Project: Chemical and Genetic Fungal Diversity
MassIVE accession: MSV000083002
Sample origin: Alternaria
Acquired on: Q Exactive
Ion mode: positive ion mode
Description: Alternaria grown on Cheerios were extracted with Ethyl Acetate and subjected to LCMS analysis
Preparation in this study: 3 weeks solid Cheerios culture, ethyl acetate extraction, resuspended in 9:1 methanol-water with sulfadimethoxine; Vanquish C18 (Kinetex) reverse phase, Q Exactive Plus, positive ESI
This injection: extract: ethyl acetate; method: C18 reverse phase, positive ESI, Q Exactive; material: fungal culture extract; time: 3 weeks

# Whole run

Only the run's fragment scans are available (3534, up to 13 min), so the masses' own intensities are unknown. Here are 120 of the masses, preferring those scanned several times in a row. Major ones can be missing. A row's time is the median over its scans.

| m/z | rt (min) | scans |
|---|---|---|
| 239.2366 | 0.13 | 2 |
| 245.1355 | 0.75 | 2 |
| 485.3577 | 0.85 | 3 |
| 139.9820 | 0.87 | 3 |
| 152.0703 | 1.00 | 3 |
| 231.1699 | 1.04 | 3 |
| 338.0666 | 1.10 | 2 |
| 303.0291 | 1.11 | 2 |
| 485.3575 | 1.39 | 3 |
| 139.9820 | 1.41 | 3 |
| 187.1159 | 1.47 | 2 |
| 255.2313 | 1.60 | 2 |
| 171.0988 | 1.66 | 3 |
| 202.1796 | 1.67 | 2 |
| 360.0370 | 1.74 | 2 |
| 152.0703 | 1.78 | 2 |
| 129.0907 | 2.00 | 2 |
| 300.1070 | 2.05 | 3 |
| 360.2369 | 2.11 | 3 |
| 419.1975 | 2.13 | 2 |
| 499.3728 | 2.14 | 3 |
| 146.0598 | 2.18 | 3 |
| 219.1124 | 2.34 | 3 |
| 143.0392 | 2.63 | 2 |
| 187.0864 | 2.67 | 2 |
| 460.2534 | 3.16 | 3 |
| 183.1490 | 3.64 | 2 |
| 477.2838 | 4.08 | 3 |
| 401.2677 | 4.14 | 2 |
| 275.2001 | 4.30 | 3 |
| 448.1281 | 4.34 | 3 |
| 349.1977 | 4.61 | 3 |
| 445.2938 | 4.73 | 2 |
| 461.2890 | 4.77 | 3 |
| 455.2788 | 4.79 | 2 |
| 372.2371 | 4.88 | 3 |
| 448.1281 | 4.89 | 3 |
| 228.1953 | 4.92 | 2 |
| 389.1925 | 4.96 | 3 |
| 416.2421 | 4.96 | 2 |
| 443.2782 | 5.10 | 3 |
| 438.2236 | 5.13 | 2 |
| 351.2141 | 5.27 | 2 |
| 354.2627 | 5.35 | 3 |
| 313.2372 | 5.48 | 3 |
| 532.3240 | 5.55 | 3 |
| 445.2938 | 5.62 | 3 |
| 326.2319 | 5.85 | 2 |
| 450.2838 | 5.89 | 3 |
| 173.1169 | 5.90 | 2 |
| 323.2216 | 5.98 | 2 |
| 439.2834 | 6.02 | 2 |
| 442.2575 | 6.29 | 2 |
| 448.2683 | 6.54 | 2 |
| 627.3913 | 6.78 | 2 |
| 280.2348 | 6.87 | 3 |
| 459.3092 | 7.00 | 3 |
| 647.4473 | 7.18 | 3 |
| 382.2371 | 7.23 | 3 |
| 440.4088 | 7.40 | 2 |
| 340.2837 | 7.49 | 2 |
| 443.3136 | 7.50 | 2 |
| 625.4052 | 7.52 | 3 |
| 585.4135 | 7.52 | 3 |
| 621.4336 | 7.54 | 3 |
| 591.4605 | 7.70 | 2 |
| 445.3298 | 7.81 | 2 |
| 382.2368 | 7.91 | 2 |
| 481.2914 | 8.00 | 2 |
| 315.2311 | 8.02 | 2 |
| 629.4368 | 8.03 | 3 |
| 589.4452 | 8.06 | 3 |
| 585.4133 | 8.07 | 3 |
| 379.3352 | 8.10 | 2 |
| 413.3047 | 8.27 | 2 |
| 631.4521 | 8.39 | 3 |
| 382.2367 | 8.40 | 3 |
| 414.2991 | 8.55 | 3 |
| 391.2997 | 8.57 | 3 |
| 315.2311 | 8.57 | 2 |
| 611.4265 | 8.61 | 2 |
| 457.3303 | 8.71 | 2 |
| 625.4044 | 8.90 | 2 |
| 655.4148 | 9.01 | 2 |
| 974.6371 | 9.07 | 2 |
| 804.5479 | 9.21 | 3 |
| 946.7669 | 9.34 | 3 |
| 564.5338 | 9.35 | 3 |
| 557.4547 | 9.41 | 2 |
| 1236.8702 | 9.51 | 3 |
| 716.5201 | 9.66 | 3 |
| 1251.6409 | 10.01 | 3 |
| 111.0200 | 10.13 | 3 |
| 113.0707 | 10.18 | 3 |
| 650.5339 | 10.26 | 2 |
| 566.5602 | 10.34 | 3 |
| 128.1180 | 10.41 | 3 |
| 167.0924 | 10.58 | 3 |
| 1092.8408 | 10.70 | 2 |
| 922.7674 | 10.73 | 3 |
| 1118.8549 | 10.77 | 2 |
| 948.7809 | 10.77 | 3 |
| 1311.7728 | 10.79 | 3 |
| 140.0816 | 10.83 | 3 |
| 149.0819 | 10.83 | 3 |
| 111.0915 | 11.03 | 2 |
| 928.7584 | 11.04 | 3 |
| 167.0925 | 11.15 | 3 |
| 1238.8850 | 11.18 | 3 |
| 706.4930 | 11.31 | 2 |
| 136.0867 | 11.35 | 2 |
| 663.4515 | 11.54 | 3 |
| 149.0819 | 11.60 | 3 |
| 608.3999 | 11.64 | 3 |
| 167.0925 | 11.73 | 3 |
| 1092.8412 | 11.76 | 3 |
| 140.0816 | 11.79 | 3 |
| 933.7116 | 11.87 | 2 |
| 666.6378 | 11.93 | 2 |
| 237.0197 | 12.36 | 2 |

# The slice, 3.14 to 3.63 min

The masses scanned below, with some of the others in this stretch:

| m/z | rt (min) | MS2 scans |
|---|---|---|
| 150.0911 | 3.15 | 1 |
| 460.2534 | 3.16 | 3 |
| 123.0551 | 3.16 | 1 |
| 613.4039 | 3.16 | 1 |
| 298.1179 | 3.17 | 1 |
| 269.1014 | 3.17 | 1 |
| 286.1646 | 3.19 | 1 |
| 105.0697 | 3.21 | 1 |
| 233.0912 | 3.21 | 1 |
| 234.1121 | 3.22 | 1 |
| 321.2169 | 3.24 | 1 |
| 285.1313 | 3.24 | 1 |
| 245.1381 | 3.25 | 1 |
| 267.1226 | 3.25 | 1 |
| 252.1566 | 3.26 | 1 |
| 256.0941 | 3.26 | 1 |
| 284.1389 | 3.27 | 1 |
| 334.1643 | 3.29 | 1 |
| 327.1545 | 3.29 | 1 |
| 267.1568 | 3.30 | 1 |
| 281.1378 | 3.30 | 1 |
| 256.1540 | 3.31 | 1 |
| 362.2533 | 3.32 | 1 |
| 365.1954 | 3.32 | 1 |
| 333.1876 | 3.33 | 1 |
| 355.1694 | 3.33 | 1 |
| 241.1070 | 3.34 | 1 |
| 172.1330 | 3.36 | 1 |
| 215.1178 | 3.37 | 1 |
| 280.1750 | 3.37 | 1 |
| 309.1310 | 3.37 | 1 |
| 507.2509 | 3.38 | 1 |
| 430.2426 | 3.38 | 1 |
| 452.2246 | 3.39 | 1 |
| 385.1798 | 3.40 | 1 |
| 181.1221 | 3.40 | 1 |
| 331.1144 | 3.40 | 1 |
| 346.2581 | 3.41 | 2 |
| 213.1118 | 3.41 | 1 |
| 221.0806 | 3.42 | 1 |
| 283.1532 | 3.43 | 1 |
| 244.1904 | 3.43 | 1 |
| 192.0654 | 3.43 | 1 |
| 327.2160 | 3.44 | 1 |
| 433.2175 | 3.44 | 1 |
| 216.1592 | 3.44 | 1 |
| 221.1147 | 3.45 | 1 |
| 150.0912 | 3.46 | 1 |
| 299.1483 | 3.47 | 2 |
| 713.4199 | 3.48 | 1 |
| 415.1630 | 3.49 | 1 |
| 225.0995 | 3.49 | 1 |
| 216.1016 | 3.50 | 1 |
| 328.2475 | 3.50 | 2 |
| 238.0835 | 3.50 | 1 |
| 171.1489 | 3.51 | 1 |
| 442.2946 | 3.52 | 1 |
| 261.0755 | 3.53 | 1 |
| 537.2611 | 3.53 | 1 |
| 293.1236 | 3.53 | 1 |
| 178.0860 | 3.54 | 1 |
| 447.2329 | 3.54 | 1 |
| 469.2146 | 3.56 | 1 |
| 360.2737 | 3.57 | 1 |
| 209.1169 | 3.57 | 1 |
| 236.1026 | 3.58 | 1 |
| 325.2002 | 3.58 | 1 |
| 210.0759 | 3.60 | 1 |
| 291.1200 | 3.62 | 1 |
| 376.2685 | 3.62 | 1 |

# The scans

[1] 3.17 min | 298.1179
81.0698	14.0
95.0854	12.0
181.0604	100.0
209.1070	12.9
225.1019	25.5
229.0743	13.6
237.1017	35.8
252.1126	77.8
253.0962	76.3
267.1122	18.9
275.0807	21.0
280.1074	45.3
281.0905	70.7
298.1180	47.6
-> Composition C16H16N3O3+; not identified further.
Fragment ions: m/z 298.1180 precursor; m/z 280.1074 C16H14N3O2+ (H2O lost); m/z 253.0962 C15H13N2O2+ (CH3NO lost); m/z 252.1126 C15H14N3O+ (CH2O2 lost); m/z 237.1017 C15H13N2O+ (CH3NO2 lost); m/z 225.1019 C14H13N2O+ (C2H3NO2 lost); m/z 209.1070 C14H13N2+ (C2H3NO3 lost); m/z 181.0604 C8H9N2O3+ (C8H7N lost); m/z 95.0854 C7H11+; m/z 81.0698 C6H9+

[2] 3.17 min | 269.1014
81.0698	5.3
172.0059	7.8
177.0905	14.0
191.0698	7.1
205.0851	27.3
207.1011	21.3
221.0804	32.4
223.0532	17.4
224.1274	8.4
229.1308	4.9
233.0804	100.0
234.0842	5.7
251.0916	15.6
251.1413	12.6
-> Ion C13H17O6+, likely [M+H]+ of C13H16O6; structure open.
Fragment ions: m/z 251.0916 C13H15O5+ (H2O lost); m/z 233.0804 C13H13O4+ (2 H2O lost); m/z 221.0804 C12H13O4+ (CH4O2 lost); m/z 207.1011 C12H15O3+ (CH2O3 lost); m/z 205.0851 C12H13O3+ (CH2O2 + H2O lost); m/z 191.0698 C11H11O3+ (C2H6O3 lost); m/z 177.0905 C11H13O2+ (C2H4O4 lost); m/z 81.0698 C6H9+ (C7H8O6 lost)

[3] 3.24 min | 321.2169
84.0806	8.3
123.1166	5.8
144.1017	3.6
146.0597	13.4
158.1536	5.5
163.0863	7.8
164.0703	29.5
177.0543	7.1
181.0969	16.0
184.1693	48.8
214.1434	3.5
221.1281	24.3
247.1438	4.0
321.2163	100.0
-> C18H29N2O3+ fits the precursor's mass; [M+H]+ of C18H28N2O3. Structure not assigned.
Fragment ions: m/z 321.2163 precursor; m/z 247.1438 C14H19N2O2+ (C4H10O lost); m/z 221.1281 C12H17N2O2+ (C6H12O lost); m/z 214.1434 C11H20NO3+ (C7H9N lost); m/z 184.1693 C11H22NO+ (C7H7NO2 lost); m/z 181.0969 C9H13N2O2+ (C9H16O lost); m/z 177.0543 C10H9O3+ (C8H20N2 lost); m/z 164.0703 C9H10NO2+ (C9H19NO lost); m/z 163.0863 C9H11N2O+ (C9H18O2 lost); m/z 158.1536 C9H20NO+ (C9H9NO2 lost); m/z 146.0597 C9H8NO+ (C9H21NO2 lost); m/z 144.1017 C7H14NO2+ (C11H15NO lost); m/z 123.1166 C9H15+ (C9H14N2O3 lost); m/z 84.0806 C5H10N+

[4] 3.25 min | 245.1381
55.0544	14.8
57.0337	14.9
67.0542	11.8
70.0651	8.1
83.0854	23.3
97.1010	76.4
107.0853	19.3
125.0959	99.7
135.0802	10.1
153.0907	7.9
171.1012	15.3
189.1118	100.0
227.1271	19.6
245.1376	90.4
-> Composition C12H21O5+; not identified further.
Fragment ions: m/z 245.1376 precursor; m/z 227.1271 C12H19O4+ (H2O lost); m/z 189.1118 C9H17O4+ (C3H4O lost); m/z 171.1012 C9H15O3+ (C3H6O2 lost); m/z 153.0907 C9H13O2+ (C3H8O3 lost); m/z 135.0802 C9H11O+; m/z 125.0959 C8H13O+ (C4H8O4 lost); m/z 107.0853 C8H11+ (C4H10O5 lost); m/z 97.1010 C7H13+ (C5H8O5 lost); m/z 83.0854 C6H11+ (C6H10O5 lost); m/z 67.0542 C5H7+ (C7H14O5 lost); m/z 57.0337 C3H5O+ (C9H16O4 lost); m/z 55.0544 C4H7+ (C8H14O5 lost)

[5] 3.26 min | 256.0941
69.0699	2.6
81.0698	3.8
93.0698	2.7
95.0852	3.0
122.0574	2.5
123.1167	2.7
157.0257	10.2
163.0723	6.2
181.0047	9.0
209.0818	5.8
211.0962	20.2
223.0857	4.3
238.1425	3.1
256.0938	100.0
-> Ion C13H15NNaO3+, likely [M+Na]+ of C13H15NO3; structure open. This ion alone may not settle the call.
Fragment ions: m/z 256.0938 precursor; m/z 211.0962 C12H14NNaO+•; m/z 163.0723 C8H12NaO2+ (C5H3NO lost); m/z 157.0257 C8H6NaO2+ (C5H9NO lost); m/z 122.0574 C5H9NNaO+ (C8H6O2 lost); m/z 95.0852 C7H11+ (C6H4NNaO3 lost); m/z 93.0698 C7H9+ (C6H6NNaO3 lost); m/z 81.0698 C6H9+ (C7H6NNaO3 lost); m/z 69.0699 C5H9+ (C8H6NNaO3 lost)

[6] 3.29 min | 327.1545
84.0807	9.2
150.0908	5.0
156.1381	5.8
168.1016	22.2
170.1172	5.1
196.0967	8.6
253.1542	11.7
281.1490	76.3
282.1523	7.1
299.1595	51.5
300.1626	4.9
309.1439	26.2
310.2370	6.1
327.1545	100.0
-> Composition C15H23N2O6+; not identified further.
Fragment ions: m/z 327.1545 precursor; m/z 309.1439 C15H21N2O5+ (H2O lost); m/z 299.1595 C14H23N2O5+ (CO lost); m/z 281.1490 C14H21N2O4+ (CH2O2 lost); m/z 253.1542 C13H21N2O3+ (C2H2O3 lost); m/z 196.0967 C10H14NO3+ (C5H9NO3 lost); m/z 170.1172 C9H16NO2+ (C6H7NO4 lost); m/z 168.1016 C9H14NO2+ (C6H9NO4 lost); m/z 156.1381 C9H18NO+ (C6H5NO5 lost); m/z 150.0908 C9H12NO+ (C6H11NO5 lost); m/z 84.0807 C5H10N+

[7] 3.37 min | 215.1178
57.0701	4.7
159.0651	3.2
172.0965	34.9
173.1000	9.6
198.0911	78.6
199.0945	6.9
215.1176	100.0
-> Best ion formula, uncertain: C13H15N2O+.
Fragment ions: m/z 215.1176 precursor; m/z 198.0911 C13H12NO+ (NH3 lost); m/z 57.0701 C4H9+ (C9H6N2O lost)

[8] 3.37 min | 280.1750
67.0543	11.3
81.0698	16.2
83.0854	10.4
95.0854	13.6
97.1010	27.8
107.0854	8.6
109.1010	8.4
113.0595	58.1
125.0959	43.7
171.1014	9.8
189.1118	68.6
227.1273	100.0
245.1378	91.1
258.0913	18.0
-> Ion C12H26NO6+, likely [M+NH4]+ of C12H22O6; structure open.
Fragment ions: m/z 245.1378 C12H21O5+ (H2O + NH3 lost); m/z 227.1273 C12H19O4+ (2 H2O + NH3 lost); m/z 189.1118 C9H17O4+ (C3H9NO2 lost); m/z 171.1014 C9H15O3+; m/z 125.0959 C8H13O+; m/z 113.0595 C6H9O2+; m/z 109.1010 C8H13+; m/z 107.0854 C8H11+; m/z 97.1010 C7H13+ (C5H13NO6 lost); m/z 95.0854 C7H11+; m/z 83.0854 C6H11+ (C6H15NO6 lost); m/z 81.0698 C6H9+; m/z 67.0543 C5H7+

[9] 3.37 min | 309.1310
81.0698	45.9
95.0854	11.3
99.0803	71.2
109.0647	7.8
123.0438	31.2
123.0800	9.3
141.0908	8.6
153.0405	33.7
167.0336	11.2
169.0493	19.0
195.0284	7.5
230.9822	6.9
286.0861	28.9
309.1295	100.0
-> Best ion formula, uncertain: C14H22NaO6+. This scan alone may not settle the call.
Fragment ions: m/z 309.1295 precursor; m/z 169.0493 C8H9O4+ (C6H13NaO2 lost); m/z 167.0336 C8H7O4+; m/z 141.0908 C8H13O2+ (C6H9NaO4 lost); m/z 123.0800 C8H11O+ (C6H11NaO5 lost); m/z 123.0438 C7H7O2+ (C7H15NaO4 lost); m/z 109.0647 C7H9O+; m/z 99.0803 C6H11O+; m/z 95.0854 C7H11+; m/z 81.0698 C6H9+

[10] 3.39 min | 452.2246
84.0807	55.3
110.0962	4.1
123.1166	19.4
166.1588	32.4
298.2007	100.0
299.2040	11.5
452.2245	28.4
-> Tentatively COC(=O)CCC(=O)OCCN1C(C)(C)CC(OC(=O)CCC(=O)OC)CC1(C)C (C21H35NO8, [M+Na]+).
Fragment ions: m/z 452.2245 precursor; m/z 298.2007 C16H28NO4+ (C5H7NaO4 lost); m/z 166.1588 C11H20N+; m/z 123.1166 C9H15+; m/z 110.0962 C7H12N+; m/z 84.0807 C5H10N+
Ranked candidates for C21H35NO8 [M+Na]+: COC(=O)CCC(=O)OCCN1C(C)(C)CC(OC(=O)CCC(=O)OC)CC1(C)C 0.52; other 0.48

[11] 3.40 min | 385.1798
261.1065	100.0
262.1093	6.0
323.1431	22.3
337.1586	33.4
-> Best ion formula, uncertain: C13H26N6NaO6+.
Fragment ions: m/z 337.1586 C12H22N6NaO4+ (CH4O2 lost); m/z 323.1431 C11H20N6NaO4+ (C2H6O2 lost); m/z 261.1065 C8H15N5O5+•
Ranked candidates for C13H26N6O6 [M+Na]+: COCN(COC)c1nc(N(CO)CO)nc(N(COC)COC)n1 0.32; COCN(CO)c1nc(N(CO)COC)nc(N(COC)COC)n1 0.12; other 0.56

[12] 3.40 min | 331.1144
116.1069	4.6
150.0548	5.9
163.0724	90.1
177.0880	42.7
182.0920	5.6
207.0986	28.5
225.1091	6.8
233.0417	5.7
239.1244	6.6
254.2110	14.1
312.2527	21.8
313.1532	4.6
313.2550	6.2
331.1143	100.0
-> Ion C16H20NaO6+, likely [M+Na]+ of C16H20O6; structure open.
Fragment ions: m/z 331.1143 precursor; m/z 233.0417 C10H10NaO5+ (C6H10O lost); m/z 207.0986 C10H16NaO3+ (C6H4O3 lost); m/z 177.0880 C9H14NaO2+ (C7H6O4 lost); m/z 163.0724 C8H12NaO2+ (C8H8O4 lost)
Ranked candidates for C16H20O6 [M+Na]+: 11-Hydroxycurvularin, CC1CCCC(O)CC(=O)c2c(O)cc(O)cc2CC(=O)O1 0.18; Curvulone C, CC1CCCC(CC(=O)c2c(O)cc(O)cc2CC(=O)O)O1 0.03; other 0.79

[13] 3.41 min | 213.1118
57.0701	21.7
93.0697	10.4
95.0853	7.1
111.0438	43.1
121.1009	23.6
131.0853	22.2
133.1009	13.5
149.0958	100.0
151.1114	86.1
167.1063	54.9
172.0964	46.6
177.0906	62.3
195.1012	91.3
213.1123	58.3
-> Ion C11H17O4+, likely [M+H]+ of C11H16O4; structure open. This scan alone may not settle the call.
Fragment ions: m/z 213.1123 precursor; m/z 195.1012 C11H15O3+ (H2O lost); m/z 177.0906 C11H13O2+ (2 H2O lost); m/z 167.1063 C10H15O2+ (CH2O2 lost); m/z 151.1114 C10H15O+ (CH2O3 lost); m/z 149.0958 C10H13O+ (CH2O2 + H2O lost); m/z 133.1009 C10H13+ (CH4O4 lost); m/z 131.0853 C10H11+; m/z 111.0438 C6H7O2+ (C5H10O2 lost); m/z 95.0853 C7H11+ (C4H6O4 lost); m/z 93.0697 C7H9+ (C4H8O4 lost); m/z 57.0701 C4H9+ (C7H8O4 lost)

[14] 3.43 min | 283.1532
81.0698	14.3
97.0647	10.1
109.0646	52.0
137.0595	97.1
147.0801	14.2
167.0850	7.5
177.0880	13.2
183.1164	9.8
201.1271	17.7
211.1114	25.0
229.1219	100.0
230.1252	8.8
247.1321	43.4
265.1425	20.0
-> Composition C15H23O5+; not identified further.
Fragment ions: m/z 265.1425 C15H21O4+ (H2O lost); m/z 247.1321 C15H19O3+ (2 H2O lost); m/z 229.1219 C15H17O2+ (3 H2O lost); m/z 211.1114 C15H15O+; m/z 201.1271 C14H17O+; m/z 183.1164 C14H15+; m/z 167.0850 C13H11+; m/z 147.0801 C10H11O+ (C5H12O4 lost); m/z 137.0595 C8H9O2+ (C7H14O3 lost); m/z 109.0646 C7H9O+ (C8H14O4 lost); m/z 97.0647 C6H9O+ (C9H14O4 lost); m/z 81.0698 C6H9+

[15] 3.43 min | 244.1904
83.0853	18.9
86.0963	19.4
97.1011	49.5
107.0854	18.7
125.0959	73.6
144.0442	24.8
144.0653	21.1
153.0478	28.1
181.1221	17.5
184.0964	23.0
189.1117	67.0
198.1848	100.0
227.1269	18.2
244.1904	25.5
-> Best ion formula, uncertain: C13H26NO3+.
Fragment ions: m/z 244.1904 precursor; m/z 198.1848 C12H24NO+ (CH2O2 lost); m/z 181.1221 C11H17O2+; m/z 144.0653 C6H10NO3+ (C7H16 lost); m/z 125.0959 C8H13O+ (C5H13NO2 lost); m/z 107.0854 C8H11+; m/z 97.1011 C7H13+ (C6H13NO3 lost); m/z 86.0963 C5H12N+ (C8H14O3 lost); m/z 83.0853 C6H11+ (C7H15NO3 lost)

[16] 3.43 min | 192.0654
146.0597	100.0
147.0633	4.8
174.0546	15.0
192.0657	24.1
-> Likely (2-oxo-2,3-dihydro-1H-indol-3-yl)acetic acid, O=C(O)CC1C(O)=Nc2ccccc21 (C10H9NO3, [M+H]+). Class: Indoles and derivatives.
Fragment ions: m/z 192.0657 precursor; m/z 174.0546 C10H8NO2+ (H2O lost); m/z 146.0597 C9H8NO+ (CH2O2 lost)
Ranked candidates for C10H9NO3 [M+H]+: (2-oxo-2,3-dihydro-1H-indol-3-yl)acetic acid, O=C(O)CC1C(O)=Nc2ccccc21 0.78; 4-hydroxy-1,2-dihydroquinoline-2-carboxylic acid, O=C(O)C1C=C(O)c2ccccc2N1 0.03; other 0.19

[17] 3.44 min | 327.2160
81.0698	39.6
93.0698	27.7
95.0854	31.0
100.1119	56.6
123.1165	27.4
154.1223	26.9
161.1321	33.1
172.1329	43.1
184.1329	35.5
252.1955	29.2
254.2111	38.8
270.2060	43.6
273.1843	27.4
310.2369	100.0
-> Mass differences fit 3 H2O to 273.1843. Small ions: 161.1321 C12H17+, 154.1223 C9H16NO+, 123.1165 C9H15+, 100.1119 C6H14N+, 95.0854 C7H11+, 93.0698 C7H9+, 81.0698 C6H9+. No confident formula. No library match.

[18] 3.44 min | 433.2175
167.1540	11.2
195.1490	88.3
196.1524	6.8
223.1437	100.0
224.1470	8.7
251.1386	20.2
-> Small ions: 167.1540 C10H19N2+. Tentative formulas, best first: C20H37N2O4S2+, score 0.18. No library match.

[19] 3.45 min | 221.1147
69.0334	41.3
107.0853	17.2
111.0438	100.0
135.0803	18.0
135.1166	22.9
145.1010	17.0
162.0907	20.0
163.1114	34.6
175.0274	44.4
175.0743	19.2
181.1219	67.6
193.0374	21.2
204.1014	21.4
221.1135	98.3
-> Ion C11H18NaO3+, likely [M+Na]+ of C11H18O3; structure open. This ion alone may not settle the call.
Fragment ions: m/z 221.1135 precursor; m/z 181.1219 C11H17O2+ (HNaO lost); m/z 163.1114 C11H15O+; m/z 145.1010 C11H13+; m/z 135.1166 C10H15+ (CH3NaO3 lost); m/z 135.0803 C9H11O+; m/z 111.0438 C6H7O2+ (C5H11NaO lost); m/z 107.0853 C8H11+ (C3H7NaO3 lost); m/z 69.0334 C4H5O+ (C7H13NaO2 lost)

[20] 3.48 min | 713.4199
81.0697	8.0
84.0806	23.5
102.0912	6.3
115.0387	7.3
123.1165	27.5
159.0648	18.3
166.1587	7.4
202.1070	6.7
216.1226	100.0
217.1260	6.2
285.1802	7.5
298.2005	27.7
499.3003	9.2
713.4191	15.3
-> Best ion formula, uncertain: C36H61N2O12+.
Fragment ions: m/z 713.4191 precursor; m/z 499.3003 C25H43N2O8+; m/z 298.2005 C16H28NO4+; m/z 285.1802 C14H25N2O4+; m/z 216.1226 C10H18NO4+; m/z 202.1070 C9H16NO4+; m/z 166.1587 C11H20N+; m/z 159.0648 C7H11O4+; m/z 123.1165 C9H15+; m/z 115.0387 C5H7O3+; m/z 102.0912 C5H12NO+; m/z 84.0806 C5H10N+; m/z 81.0697 C6H9+

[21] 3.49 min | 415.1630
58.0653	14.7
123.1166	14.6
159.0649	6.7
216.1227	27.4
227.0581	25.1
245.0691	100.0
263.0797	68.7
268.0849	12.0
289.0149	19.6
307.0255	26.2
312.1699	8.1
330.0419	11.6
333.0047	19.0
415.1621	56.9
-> Small ions: 159.0649 C7H11O4+, 123.1166 C9H15+, 58.0653 C3H8N+. No confident formula. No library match.

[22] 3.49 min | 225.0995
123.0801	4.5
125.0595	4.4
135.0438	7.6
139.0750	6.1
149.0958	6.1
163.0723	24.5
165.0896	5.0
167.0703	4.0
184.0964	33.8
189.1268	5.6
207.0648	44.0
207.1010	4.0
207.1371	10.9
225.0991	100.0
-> Best ion formula, uncertain: C12H14N2NaO+. This ion alone may not settle the call.
Fragment ions: m/z 225.0991 precursor; m/z 184.0964 C10H13N2Na+•; m/z 149.0958 C10H13O+ (C2HN2Na lost); m/z 123.0801 C8H11O+ (C4H3N2Na lost)

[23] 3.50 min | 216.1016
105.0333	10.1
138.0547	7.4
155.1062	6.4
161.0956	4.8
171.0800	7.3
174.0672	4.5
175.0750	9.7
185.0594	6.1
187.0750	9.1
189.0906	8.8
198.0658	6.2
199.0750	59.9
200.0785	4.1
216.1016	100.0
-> Ion C13H14NO2+, likely [M+H]+ of C13H13NO2; structure open.
Fragment ions: m/z 216.1016 precursor; m/z 199.0750 C13H11O2+ (NH3 lost); m/z 189.0906 C12H13O2+ (HCN lost); m/z 187.0750 C12H11O2+ (CH3N lost); m/z 185.0594 C12H9O2+ (CH5N lost); m/z 175.0750 C11H11O2+ (C2H3N lost); m/z 171.0800 C12H11O+ (CH3NO lost); m/z 161.0956 C11H13O+ (C2HNO lost); m/z 138.0547 C7H8NO2+ (C6H6 lost); m/z 105.0333 C7H5O+ (C6H9NO lost)

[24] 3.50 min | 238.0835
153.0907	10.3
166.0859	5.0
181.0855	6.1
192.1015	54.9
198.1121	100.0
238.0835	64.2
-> Comes out with scan 23, and together they fit one molecule, C13H13NO2, as [M+H]+ there and [M+Na]+ here. That would make the ion C13H13NNaO2+.

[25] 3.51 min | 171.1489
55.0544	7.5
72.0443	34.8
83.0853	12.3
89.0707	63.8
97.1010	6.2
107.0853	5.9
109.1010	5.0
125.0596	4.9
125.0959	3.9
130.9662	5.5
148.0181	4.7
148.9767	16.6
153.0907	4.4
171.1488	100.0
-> Tentatively 3-Cyclohexyl-1,1-dimethylurea, CN(C)C(=O)NC1CCCCC1 (C9H18N2O, [M+H]+).
Fragment ions: m/z 171.1488 precursor; m/z 125.0959 C8H13O+ (CH6N2 lost); m/z 109.1010 C8H13+ (CH6N2O lost); m/z 107.0853 C8H11+; m/z 97.1010 C7H13+ (C2H6N2O lost); m/z 89.0707 C3H9N2O+ (C6H10 lost); m/z 83.0853 C6H11+ (C3H8N2O lost); m/z 72.0443 C3H6NO+ (C6H13N lost); m/z 55.0544 C4H7+ (C5H12N2O lost)
Ranked candidates for C9H18N2O [M+H]+: 3-Cyclohexyl-1,1-dimethylurea, CN(C)C(=O)NC1CCCCC1 0.52; other 0.48

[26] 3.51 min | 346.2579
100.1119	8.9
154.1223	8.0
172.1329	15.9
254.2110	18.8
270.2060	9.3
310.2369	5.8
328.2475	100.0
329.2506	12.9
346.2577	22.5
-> Ion C18H36NO5+, likely [M+H]+ of C18H35NO5; structure open.
Fragment ions: m/z 346.2577 precursor; m/z 328.2475 C18H34NO4+ (H2O lost); m/z 310.2369 C18H32NO3+ (2 H2O lost); m/z 270.2060 C15H28NO3+ (C3H8O2 lost); m/z 254.2110 C15H28NO2+ (C3H8O3 lost); m/z 172.1329 C9H18NO2+ (C9H18O3 lost); m/z 154.1223 C9H16NO+ (C9H20O4 lost); m/z 100.1119 C6H14N+

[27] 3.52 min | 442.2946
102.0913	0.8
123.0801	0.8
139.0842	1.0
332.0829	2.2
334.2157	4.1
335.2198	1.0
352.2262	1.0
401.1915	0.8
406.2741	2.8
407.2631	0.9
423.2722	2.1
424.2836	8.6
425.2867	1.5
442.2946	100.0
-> Ion C27H40NO4+, likely [M+H]+ of C27H39NO4; structure open.

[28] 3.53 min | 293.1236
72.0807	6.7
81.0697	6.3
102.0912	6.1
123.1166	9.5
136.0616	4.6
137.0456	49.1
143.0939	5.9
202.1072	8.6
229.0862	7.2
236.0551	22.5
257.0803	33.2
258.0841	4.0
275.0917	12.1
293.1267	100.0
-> Small ions: 137.0456 C5H5N4O+, 136.0616 C5H6N5+, 102.0912 C5H12NO+, 81.0697 C6H9+, 72.0807 C4H10N+. No confident formula. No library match.

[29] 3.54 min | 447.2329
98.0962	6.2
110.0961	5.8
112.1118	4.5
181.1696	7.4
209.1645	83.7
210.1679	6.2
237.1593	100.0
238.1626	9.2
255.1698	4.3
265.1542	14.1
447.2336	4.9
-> Tentative formulas, best first: C20H35N2O9+, score 0.62. If C20H35N2O9+: fragment formulas: 265.1542 C14H21N2O3+, 255.1698 C13H23N2O3+, 237.1593 C13H21N2O2+, 209.1645 C12H21N2O+, 181.1696 C11H21N2+, 112.1118 C7H14N+, 110.0961 C7H12N+, 98.0962 C6H12N+. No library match.

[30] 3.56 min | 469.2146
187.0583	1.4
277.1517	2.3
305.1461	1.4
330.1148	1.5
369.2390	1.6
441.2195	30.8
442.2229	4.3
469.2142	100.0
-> Best ion formula, uncertain: C20H34N2NaO9+.
Fragment ions: m/z 469.2142 precursor; m/z 441.2195 C19H34N2NaO8+ (CO lost); m/z 330.1148 C12H21NNaO8+ (C8H13NO lost); m/z 305.1461 C14H22N2NaO4+ (C6H12O5 lost); m/z 277.1517 C13H22N2NaO3+ (C7H12O6 lost); m/z 187.0583 C6H12NaO5+

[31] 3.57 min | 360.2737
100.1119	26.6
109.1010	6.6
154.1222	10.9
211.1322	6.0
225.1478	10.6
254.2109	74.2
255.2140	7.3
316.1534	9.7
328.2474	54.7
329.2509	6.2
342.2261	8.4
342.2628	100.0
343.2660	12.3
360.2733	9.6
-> Ion C19H38NO5+, likely [M+H]+ of C19H37NO5; structure open.
Fragment ions: m/z 360.2733 precursor; m/z 342.2628 C19H36NO4+ (H2O lost); m/z 328.2474 C18H34NO4+ (CH4O lost); m/z 254.2109 C15H28NO2+ (C4H10O3 lost); m/z 154.1222 C9H16NO+; m/z 109.1010 C8H13+; m/z 100.1119 C6H14N+

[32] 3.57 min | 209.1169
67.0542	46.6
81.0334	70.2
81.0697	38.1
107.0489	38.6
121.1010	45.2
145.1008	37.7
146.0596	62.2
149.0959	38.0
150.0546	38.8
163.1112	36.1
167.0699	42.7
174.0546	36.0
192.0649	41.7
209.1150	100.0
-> Mass differences fit C3H6 to 167.0699, CH2O2 to 163.1112, C2H4O2 to 149.0959, CH2O2 + H2O to 145.1008. Small ions: 163.1112 C11H15O+, 149.0959 C10H13O+, 145.1008 C11H13+, 107.0489 C7H7O+, 81.0697 C6H9+, 81.0334 C5H5O+, 67.0542 C5H7+. No confident formula. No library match.

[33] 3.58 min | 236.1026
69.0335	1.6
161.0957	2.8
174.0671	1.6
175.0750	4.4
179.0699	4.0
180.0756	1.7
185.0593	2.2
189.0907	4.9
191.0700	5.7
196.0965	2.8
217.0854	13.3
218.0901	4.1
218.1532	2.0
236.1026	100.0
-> Small ions: 69.0335 C4H5O+. No confident formula. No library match.

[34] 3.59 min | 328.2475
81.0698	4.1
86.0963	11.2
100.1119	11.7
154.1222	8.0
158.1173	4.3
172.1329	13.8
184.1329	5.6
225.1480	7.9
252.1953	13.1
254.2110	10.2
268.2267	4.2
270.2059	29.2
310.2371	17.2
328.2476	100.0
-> Composition C18H34NO4+; not identified further.
Fragment ions: m/z 328.2476 precursor; m/z 310.2371 C18H32NO3+ (H2O lost); m/z 270.2059 C15H28NO3+ (C3H6O lost); m/z 268.2267 C16H30NO2+ (C2H4O2 lost); m/z 254.2110 C15H28NO2+ (C3H6O2 lost); m/z 252.1953 C15H26NO2+ (C3H8O2 lost); m/z 225.1480 C13H21O3+ (C5H13NO lost); m/z 184.1329 C10H18NO2+ (C8H16O2 lost); m/z 172.1329 C9H18NO2+ (C9H16O2 lost); m/z 158.1173 C8H16NO2+ (C10H18O2 lost); m/z 154.1222 C9H16NO+ (C9H18O3 lost); m/z 100.1119 C6H14N+; m/z 86.0963 C5H12N+; m/z 81.0698 C6H9+

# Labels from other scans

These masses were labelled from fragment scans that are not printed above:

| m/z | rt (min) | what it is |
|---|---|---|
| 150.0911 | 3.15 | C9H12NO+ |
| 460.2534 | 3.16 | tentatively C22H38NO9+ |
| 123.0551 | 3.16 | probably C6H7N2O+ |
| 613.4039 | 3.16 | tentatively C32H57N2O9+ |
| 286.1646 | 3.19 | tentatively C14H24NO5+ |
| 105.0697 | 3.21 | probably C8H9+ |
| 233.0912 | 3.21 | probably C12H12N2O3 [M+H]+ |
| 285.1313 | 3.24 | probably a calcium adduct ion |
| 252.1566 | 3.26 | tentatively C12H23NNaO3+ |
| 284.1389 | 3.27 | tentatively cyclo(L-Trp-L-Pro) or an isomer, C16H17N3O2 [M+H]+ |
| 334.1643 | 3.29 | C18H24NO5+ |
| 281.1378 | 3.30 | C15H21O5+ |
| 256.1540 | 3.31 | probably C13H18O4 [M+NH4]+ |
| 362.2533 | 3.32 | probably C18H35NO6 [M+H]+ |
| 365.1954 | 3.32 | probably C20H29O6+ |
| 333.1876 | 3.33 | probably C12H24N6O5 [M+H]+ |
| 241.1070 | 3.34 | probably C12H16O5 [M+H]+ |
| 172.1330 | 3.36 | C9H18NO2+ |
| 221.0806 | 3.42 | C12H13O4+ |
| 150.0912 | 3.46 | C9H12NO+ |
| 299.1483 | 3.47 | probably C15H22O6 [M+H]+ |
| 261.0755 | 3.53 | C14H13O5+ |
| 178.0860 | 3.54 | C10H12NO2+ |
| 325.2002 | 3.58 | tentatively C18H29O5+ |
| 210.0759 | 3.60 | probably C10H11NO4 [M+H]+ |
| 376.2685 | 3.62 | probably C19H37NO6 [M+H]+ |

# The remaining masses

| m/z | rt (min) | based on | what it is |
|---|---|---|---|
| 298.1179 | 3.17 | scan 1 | C16H16N3O3+ |
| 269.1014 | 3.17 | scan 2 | probably C13H16O6 [M+H]+ |
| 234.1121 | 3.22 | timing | probably [M+H]+ of the molecule that gives 256.0941 (C13H15NO3) |
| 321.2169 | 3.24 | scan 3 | probably C18H28N2O3 [M+H]+ |
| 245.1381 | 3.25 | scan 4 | C12H21O5+ |
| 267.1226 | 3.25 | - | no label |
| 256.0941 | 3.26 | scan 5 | probably C13H15NO3 [M+Na]+ |
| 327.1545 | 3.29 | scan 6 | C15H23N2O6+ |
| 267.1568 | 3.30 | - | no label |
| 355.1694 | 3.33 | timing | probably [M+Na]+ of the molecule that gives 333.1876 (C12H24N6O5) |
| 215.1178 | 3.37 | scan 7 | tentatively C13H15N2O+ |
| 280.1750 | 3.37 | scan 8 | probably C12H22O6 [M+NH4]+ |
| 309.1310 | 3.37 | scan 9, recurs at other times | tentatively C14H22NaO6+ (perhaps background, or a peak's tail) |
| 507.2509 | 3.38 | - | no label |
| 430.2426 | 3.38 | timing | probably [M+H]+ of the molecule that gives 452.2246 (C21H35NO8), usually a lab contaminant |
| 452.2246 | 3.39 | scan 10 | tentatively COC(=O)CCC(=O)OCCN1C(C)(C)CC(OC(=O)CCC(=O)OC)CC1(C)C, C21H35NO8 [M+Na]+, usually a lab contaminant |
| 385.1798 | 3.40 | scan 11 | tentatively C13H26N6NaO6+ |
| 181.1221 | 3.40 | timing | probably [M+H-H2O]+ of the molecule that gives 221.1147 (C11H18O3) |
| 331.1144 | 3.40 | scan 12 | probably C16H20O6 [M+Na]+ |
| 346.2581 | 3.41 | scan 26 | probably C18H35NO5 [M+H]+ |
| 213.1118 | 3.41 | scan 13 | probably C11H16O4 [M+H]+ |
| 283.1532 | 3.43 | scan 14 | C15H23O5+ |
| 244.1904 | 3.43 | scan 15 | tentatively C13H26NO3+ |
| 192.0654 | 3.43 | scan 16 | likely (2-oxo-2,3-dihydro-1H-indol-3-yl)acetic acid, C10H9NO3 [M+H]+ |
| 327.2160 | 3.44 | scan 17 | no label |
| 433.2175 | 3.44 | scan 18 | no label |
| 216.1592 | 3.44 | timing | probably [M+NH4]+ of the molecule that gives 221.1147 (C11H18O3) |
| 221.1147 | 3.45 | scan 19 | probably C11H18O3 [M+Na]+ |
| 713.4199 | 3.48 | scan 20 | tentatively C36H61N2O12+ |
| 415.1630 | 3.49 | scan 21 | no label |
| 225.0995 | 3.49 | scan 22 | tentatively C12H14N2NaO+ |
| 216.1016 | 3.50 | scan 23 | probably C13H13NO2 [M+H]+ |
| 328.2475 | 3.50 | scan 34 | C18H34NO4+ |
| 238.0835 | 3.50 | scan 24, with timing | probably [M+Na]+ of the molecule that gives 216.1016 (C13H13NO2) |
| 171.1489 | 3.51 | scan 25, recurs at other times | tentatively 3-Cyclohexyl-1,1-dimethylurea, C9H18N2O [M+H]+ (perhaps background, or a peak's tail) |
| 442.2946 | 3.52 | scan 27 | probably C27H39NO4 [M+H]+ |
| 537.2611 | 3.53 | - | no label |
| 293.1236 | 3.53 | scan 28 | no label |
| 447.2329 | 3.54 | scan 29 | no label |
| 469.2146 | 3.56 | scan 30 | tentatively C20H34N2NaO9+ |
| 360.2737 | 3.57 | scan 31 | probably C19H37NO5 [M+H]+ |
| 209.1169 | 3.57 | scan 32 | no label |
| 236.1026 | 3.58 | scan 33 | no label |
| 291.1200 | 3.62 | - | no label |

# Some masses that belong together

- At 3.26 min, 2 masses probably come from one molecule, C13H15NO3: 256.0941 [M+Na]+ and 234.1121 [M+H]+.
- At 3.33 min, 2 masses probably come from one molecule, C12H24N6O5: 333.1876 [M+H]+ and 355.1694 [M+Na]+.
- At 3.39 min, 2 masses probably come from one molecule, tentatively COC(=O)CCC(=O)OCCN1C(C)(C)CC(OC(=O)CCC(=O)OC)CC1(C)C (C21H35NO8), usually a lab contaminant: 452.2246 [M+Na]+ and 430.2426 [M+H]+.
- At 3.45 min, 3 masses probably come from one molecule, C11H18O3: 221.1147 [M+Na]+, 216.1592 [M+NH4]+ and 181.1221 [M+H-H2O]+.
- At 3.50 min, 2 masses probably come from one molecule, C13H13NO2: 216.1016 [M+H]+ and 238.0835 [M+Na]+.